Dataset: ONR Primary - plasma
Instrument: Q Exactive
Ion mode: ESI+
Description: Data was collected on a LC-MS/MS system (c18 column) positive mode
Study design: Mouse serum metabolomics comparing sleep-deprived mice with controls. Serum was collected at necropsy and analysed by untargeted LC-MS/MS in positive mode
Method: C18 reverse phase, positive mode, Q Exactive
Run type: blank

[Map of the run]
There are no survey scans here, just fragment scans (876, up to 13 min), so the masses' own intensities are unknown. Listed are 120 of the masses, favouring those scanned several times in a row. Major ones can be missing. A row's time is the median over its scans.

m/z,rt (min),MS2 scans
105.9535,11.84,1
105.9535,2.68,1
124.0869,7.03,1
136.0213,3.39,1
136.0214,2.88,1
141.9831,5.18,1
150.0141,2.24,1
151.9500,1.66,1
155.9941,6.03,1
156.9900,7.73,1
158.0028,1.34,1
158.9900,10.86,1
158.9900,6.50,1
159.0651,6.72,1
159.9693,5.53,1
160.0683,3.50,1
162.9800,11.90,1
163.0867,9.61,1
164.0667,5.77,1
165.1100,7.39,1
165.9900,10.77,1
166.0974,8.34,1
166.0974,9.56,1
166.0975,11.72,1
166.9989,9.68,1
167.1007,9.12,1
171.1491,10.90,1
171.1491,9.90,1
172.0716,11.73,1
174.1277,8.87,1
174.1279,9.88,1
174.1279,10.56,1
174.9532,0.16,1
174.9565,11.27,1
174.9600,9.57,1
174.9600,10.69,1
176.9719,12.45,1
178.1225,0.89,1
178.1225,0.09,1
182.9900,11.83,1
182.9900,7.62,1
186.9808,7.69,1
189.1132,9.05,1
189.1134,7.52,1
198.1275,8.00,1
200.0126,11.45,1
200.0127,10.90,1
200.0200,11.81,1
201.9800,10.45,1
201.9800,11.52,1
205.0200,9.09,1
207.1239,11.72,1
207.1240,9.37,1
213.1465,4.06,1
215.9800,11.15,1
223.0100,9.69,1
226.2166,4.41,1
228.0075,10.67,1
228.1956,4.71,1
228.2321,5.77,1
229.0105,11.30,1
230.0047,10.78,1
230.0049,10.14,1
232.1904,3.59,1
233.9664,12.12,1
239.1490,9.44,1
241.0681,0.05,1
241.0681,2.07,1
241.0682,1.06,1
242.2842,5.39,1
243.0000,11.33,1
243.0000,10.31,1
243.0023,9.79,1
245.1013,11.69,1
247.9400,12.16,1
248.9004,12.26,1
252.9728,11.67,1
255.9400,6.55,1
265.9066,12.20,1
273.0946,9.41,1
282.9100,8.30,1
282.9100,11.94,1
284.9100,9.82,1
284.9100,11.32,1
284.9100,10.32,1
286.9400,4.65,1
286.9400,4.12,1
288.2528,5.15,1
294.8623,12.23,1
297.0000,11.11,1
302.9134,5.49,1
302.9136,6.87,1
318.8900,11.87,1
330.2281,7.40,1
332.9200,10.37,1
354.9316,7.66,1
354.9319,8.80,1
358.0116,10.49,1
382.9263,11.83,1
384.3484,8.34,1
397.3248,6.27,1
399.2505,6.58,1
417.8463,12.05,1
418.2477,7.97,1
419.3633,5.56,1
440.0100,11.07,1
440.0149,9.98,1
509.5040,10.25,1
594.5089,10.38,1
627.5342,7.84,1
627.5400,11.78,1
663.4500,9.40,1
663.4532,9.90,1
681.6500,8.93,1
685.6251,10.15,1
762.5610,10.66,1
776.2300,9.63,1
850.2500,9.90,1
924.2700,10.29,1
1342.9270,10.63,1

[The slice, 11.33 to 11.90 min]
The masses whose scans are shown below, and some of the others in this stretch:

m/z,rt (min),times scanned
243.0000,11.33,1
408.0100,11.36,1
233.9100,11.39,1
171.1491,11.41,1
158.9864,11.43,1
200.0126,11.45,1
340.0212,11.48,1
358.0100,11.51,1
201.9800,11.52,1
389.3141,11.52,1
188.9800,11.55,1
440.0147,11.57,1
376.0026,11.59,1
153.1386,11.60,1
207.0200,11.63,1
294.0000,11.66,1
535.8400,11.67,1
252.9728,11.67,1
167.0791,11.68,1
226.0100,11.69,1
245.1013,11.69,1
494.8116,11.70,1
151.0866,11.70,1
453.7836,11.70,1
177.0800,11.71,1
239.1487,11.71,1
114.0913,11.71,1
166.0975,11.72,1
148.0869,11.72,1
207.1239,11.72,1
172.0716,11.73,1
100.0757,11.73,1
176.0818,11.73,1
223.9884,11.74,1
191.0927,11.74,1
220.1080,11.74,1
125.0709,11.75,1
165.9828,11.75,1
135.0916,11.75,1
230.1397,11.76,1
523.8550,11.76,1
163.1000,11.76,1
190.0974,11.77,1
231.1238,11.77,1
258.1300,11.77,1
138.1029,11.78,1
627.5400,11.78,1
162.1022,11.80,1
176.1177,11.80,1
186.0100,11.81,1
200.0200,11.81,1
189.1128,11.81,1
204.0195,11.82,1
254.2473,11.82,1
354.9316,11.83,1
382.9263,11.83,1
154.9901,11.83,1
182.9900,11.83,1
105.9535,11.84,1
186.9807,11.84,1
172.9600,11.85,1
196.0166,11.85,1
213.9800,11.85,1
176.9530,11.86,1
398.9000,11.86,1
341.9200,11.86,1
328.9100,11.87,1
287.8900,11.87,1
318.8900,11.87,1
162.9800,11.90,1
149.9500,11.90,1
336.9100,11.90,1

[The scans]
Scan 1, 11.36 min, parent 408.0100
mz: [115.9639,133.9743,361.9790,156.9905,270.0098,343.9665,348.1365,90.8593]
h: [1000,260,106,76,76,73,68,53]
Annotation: Reads as inorganic or metal-containing ion. (p = 0.80)

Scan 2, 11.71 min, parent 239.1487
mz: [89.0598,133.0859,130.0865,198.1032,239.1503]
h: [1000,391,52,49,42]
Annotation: Likely pentaethylene glycol, OCCOCCOCCOCCOCCO (C10H22O6, [M+H]+). (p = 0.88). Likely class: Organooxygen compounds.
Ranked candidates for C10H22O6 [M+H]+:
  pentaethylene glycol, OCCOCCOCCOCCOCCO (0.88)
  something else (0.12)
Fragment ions:
  239.1503 C10H23O6+ (precursor)
  133.0859 C6H13O3+ from *CCOCCOCCO
  89.0598 C4H9O2+ from *CCOCCO

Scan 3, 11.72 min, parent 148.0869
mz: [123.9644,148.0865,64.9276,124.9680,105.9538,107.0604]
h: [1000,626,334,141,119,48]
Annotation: Ion formula probably C8H10N3+. Possibly formed in the source. Much of the strong signal is not assigned to this ion.

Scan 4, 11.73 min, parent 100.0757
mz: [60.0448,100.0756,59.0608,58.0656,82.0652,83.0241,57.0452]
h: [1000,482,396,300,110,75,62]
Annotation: C5H10NO+; most likely C5H9NO as [M+H]+. No structure assigned. (p = 0.86).
Ranked candidates for C5H9NO [M+H]+:
  N-[(Z)-prop-1-enyl]acetamide, CC=CNC(C)=O (0.07)
  N-prop-1-en-2-ylacetamide, C=C(C)NC(C)=O (0.05)
  something else (0.88)
Fragment ions:
  100.0756 C5H10NO+ (precursor)
  82.0652 C5H8N+ (loss of H2O)
  60.0448 C2H6NO+ (loss of C3H4)
  58.0656 C3H8N+ (loss of C2H2O)

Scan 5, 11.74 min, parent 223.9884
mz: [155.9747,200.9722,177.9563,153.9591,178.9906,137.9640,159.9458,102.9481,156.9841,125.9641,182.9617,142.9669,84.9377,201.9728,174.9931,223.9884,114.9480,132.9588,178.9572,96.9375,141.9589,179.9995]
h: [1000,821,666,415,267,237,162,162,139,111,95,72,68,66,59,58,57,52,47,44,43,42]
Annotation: Reads as inorganic or metal-containing ion. (p = 0.80)

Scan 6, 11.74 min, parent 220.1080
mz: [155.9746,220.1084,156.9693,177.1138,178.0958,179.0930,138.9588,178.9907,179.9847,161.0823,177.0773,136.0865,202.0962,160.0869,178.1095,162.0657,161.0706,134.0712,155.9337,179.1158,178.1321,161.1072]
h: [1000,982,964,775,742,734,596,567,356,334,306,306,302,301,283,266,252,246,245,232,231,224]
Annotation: Losses from the precursor: C2H4O2 to 160.0869.

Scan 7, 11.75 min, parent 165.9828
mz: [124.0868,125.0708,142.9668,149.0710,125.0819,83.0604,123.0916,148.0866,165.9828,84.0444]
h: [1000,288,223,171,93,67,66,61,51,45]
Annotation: No confident match or formula.

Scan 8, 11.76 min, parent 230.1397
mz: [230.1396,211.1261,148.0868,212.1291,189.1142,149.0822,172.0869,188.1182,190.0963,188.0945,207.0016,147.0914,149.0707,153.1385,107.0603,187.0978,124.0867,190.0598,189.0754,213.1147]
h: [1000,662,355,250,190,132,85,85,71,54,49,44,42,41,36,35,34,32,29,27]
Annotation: C12H16N5+; most likely C12H15N5 as [M+H]+. No structure assigned.

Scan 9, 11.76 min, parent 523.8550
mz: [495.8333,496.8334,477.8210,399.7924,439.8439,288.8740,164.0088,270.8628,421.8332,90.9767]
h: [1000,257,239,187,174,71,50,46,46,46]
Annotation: Reads as inorganic or metal-containing ion. (p = 0.80)

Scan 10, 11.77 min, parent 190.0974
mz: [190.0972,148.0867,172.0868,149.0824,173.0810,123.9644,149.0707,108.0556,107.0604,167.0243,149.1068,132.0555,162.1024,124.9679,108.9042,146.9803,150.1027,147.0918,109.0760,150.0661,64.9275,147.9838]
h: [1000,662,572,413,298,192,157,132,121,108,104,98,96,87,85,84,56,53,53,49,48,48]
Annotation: C10H12N3O+; most likely C10H11N3O as [M+H]+. No structure assigned. (p = 0.74).
Ranked candidates for C10H11N3O [M+H]+:
  Cc1cc(C)n2c(=O)cc(C)nc2n1 (in silico) (0.10)
  something else (0.90)
Fragment ions:
  190.0972 C10H12N3O+ (precursor)
  172.0868 C10H10N3+ (loss of H2O)
  162.1024 C9H12N3+ (loss of CO)
  150.0661 C7H8N3O+ (loss of C3H4)
  149.0707 C8H9N2O+ (loss of C2H3N)
  148.0867 C8H10N3+ (loss of C2H2O)
  147.0918 C9H11N2+ (loss of HNCO)
  132.0555 C7H6N3+ (loss of C3H6O)
  109.0760 C6H9N2+ (loss of C4H3NO)
  108.0556 C5H6N3+ (loss of C5H6O)
  107.0604 C6H7N2+ (loss of C4H5NO)

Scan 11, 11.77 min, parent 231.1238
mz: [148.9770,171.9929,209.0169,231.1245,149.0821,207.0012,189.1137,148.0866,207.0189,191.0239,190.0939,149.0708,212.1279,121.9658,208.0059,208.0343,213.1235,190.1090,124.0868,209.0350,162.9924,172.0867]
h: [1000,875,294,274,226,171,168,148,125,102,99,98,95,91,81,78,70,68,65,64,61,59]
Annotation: The ion is C12H15N4O+. A better scan would help confirm this. Much of the strong signal is not assigned to this ion.

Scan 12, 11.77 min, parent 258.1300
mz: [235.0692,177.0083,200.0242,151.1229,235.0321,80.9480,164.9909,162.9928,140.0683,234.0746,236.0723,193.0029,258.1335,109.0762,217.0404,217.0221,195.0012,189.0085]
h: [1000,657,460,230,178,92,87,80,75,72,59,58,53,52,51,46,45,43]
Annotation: No annotation.

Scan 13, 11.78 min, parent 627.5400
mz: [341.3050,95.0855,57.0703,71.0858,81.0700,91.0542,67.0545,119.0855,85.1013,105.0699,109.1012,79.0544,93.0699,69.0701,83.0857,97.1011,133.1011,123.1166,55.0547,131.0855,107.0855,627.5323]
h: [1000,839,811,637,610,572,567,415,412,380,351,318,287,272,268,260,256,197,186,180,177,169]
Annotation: No annotation.

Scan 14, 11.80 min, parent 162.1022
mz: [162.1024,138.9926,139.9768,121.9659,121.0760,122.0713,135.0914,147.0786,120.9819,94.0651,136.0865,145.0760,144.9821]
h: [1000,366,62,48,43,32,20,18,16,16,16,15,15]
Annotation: The ion is C9H12N3+. A better scan would help confirm this.

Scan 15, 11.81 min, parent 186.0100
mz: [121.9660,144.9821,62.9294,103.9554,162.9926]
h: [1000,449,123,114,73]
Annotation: Reads as inorganic or metal-containing ion. (p = 0.80)

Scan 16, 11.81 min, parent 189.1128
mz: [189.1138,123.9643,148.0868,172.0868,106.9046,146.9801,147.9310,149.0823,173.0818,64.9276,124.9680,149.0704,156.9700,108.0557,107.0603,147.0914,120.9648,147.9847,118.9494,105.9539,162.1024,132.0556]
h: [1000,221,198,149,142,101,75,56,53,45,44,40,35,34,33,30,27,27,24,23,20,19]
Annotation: The ion is C10H13N4+. A better scan would help confirm this.

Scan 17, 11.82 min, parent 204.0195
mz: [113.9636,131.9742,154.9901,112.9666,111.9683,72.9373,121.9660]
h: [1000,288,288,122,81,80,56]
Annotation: Reads as inorganic or metal-containing ion. (p = 0.80)

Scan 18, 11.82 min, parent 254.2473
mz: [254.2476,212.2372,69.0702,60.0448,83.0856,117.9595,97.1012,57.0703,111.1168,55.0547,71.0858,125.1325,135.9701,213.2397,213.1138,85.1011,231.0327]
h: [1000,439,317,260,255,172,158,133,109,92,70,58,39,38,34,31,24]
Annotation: C16H32NO+; most likely C16H31NO as [M+H]+. No structure assigned. (p = 0.80).
Fragment ions:
  254.2476 C16H32NO+ (precursor)
  212.2372 C14H30N+ (loss of C2H2O)
  125.1325 C9H17+ (loss of C7H15NO)
  111.1168 C8H15+ (loss of C8H17NO)
  97.1012 C7H13+ (loss of C9H19NO)
  85.1011 C6H13+ (loss of C10H19NO)
  83.0856 C6H11+ (loss of C10H21NO)
  71.0858 C5H11+ (loss of C11H21NO)
  69.0702 C5H9+ (loss of C11H23NO)
  60.0448 C2H6NO+ (loss of C14H26)
  57.0703 C4H9+ (loss of C12H23NO)
  55.0547 C4H7+ (loss of C12H25NO)

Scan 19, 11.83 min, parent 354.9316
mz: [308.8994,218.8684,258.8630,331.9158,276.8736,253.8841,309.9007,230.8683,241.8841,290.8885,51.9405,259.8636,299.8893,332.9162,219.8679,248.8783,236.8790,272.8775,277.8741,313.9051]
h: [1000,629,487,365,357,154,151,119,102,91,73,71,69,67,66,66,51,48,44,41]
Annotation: Reads as inorganic or metal-containing ion. (p = 0.80)

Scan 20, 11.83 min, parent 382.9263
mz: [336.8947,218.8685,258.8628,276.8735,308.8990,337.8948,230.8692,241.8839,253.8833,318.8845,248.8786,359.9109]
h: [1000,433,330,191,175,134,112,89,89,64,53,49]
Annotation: Reads as inorganic or metal-containing ion. (p = 0.80)

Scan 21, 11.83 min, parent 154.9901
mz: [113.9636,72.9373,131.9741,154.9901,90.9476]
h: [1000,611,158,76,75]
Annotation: Reads as inorganic or metal-containing ion. (p = 0.80)

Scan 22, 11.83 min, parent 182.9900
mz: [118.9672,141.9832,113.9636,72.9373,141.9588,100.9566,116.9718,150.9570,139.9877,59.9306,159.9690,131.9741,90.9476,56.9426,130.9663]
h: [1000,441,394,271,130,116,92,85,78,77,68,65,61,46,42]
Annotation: Reads as inorganic or metal-containing ion. (p = 0.80)

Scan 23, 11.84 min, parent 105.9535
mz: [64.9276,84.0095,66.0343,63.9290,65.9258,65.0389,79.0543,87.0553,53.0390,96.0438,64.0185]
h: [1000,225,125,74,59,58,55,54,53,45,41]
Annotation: Reads as inorganic or metal-containing ion. A better scan would help confirm this. (p = 0.78)

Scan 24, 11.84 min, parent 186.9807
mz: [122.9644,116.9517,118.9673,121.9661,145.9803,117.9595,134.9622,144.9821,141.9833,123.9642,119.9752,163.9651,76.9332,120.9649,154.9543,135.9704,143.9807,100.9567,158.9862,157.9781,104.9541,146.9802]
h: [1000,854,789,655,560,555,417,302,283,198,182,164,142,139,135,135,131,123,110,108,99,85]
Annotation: Reads as inorganic or metal-containing ion. (p = 0.80)

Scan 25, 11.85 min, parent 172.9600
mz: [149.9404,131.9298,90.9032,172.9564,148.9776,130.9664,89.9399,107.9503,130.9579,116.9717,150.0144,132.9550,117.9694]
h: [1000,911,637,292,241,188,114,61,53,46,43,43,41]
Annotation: Reads as inorganic or metal-containing ion. (p = 0.80)

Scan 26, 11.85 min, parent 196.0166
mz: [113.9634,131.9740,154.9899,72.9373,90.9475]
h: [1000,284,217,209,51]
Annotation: Reads as inorganic or metal-containing ion. (p = 0.80)

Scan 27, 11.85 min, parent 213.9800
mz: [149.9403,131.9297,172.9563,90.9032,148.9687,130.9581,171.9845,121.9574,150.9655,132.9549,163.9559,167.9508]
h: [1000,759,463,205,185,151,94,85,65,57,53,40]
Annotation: Reads as inorganic or metal-containing ion. (p = 0.80)

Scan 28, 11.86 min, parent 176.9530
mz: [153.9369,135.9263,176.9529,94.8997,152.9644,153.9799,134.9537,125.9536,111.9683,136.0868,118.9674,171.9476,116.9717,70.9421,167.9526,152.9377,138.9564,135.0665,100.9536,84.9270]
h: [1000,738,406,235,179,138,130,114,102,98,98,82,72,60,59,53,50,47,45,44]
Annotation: Reads as inorganic or metal-containing ion. A better scan would help confirm this. (p = 0.78)

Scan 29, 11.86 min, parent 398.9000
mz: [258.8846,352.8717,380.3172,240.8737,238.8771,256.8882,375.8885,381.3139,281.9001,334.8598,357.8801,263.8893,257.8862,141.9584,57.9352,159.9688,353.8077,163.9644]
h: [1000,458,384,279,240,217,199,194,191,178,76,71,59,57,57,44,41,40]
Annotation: Reads as inorganic or metal-containing ion. (p = 0.80)

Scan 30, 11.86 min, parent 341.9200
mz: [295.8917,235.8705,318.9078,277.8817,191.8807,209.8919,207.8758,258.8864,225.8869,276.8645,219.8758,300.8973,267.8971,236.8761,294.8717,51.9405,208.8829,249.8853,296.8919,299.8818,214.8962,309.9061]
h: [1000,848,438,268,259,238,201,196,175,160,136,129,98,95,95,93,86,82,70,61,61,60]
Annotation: Reads as inorganic or metal-containing ion. (p = 0.80)

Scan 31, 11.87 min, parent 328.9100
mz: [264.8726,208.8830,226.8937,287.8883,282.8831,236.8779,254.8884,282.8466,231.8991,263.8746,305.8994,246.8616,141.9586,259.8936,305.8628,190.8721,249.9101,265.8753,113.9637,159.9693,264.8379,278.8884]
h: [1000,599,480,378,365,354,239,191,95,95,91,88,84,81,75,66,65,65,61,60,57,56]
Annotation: Reads as inorganic or metal-containing ion. (p = 0.80)

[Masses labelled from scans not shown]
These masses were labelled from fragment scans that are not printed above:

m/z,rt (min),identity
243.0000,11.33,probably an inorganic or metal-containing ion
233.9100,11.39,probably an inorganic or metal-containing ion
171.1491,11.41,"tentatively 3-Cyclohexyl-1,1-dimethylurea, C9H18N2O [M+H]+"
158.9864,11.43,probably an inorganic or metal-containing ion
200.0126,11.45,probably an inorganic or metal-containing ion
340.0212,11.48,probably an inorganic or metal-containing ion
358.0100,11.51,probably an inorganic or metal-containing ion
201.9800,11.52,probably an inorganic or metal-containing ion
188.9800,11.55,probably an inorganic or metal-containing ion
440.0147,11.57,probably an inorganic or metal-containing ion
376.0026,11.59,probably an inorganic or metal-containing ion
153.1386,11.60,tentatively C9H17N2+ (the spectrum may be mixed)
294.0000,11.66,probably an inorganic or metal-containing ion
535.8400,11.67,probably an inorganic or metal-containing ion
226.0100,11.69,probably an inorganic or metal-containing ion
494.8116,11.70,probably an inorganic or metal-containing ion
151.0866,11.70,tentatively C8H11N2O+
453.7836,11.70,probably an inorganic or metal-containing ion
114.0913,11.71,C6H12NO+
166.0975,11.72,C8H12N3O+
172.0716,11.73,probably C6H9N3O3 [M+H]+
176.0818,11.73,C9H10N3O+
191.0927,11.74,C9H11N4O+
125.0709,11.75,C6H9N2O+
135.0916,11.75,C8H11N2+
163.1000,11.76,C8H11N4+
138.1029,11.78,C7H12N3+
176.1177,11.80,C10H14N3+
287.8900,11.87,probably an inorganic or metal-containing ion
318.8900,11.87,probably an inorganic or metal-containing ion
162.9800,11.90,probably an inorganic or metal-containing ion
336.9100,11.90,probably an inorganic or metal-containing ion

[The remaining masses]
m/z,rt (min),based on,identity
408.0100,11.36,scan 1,probably an inorganic or metal-containing ion
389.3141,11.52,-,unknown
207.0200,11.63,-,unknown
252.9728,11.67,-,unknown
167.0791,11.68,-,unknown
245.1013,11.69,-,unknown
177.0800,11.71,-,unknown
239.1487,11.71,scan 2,"likely pentaethylene glycol, C10H22O6 [M+H]+, usually a lab contaminant"
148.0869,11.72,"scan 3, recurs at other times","tentatively C8H10N3+ (the spectrum may be mixed) (perhaps background, or a peak's tail)"
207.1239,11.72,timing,probably [M+NH4]+ of the molecule that gives 190.0974 (C10H11N3O)
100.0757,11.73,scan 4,probably C5H9NO [M+H]+
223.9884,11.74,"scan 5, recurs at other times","probably an inorganic or metal-containing ion (perhaps background, or a peak's tail)"
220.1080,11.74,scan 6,unknown
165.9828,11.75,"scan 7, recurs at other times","unknown (perhaps background, or a peak's tail)"
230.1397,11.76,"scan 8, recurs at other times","probably C12H15N5 [M+H]+ (perhaps background, or a peak's tail)"
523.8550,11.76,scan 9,probably an inorganic or metal-containing ion
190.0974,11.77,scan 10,probably C10H11N3O [M+H]+
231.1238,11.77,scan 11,probably C12H15N4O+ (the spectrum may be mixed)
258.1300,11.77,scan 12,unknown
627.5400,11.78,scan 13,unknown
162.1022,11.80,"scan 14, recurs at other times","probably C9H12N3+ (perhaps background, or a peak's tail)"
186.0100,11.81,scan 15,probably an inorganic or metal-containing ion
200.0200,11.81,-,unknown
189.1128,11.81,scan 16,probably C10H13N4+
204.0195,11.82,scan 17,probably an inorganic or metal-containing ion
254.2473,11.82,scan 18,probably C16H31NO [M+H]+
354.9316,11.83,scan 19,probably an inorganic or metal-containing ion
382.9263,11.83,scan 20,probably an inorganic or metal-containing ion
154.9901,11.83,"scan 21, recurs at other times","probably an inorganic or metal-containing ion (perhaps background, or a peak's tail)"
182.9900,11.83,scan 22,probably an inorganic or metal-containing ion
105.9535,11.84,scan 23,probably an inorganic or metal-containing ion
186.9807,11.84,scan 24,probably an inorganic or metal-containing ion
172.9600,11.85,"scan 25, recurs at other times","probably an inorganic or metal-containing ion (perhaps background, or a peak's tail)"
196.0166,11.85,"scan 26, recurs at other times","probably an inorganic or metal-containing ion (perhaps background, or a peak's tail)"
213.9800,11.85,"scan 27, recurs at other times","probably an inorganic or metal-containing ion (perhaps background, or a peak's tail)"
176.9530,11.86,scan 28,probably an inorganic or metal-containing ion
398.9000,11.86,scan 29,probably an inorganic or metal-containing ion
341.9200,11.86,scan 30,probably an inorganic or metal-containing ion
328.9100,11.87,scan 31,probably an inorganic or metal-containing ion
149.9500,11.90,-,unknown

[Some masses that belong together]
- At 11.77 min, 2 masses probably come from one molecule, C10H11N3O: 190.0974 [M+H]+ and 207.1239 [M+NH4]+.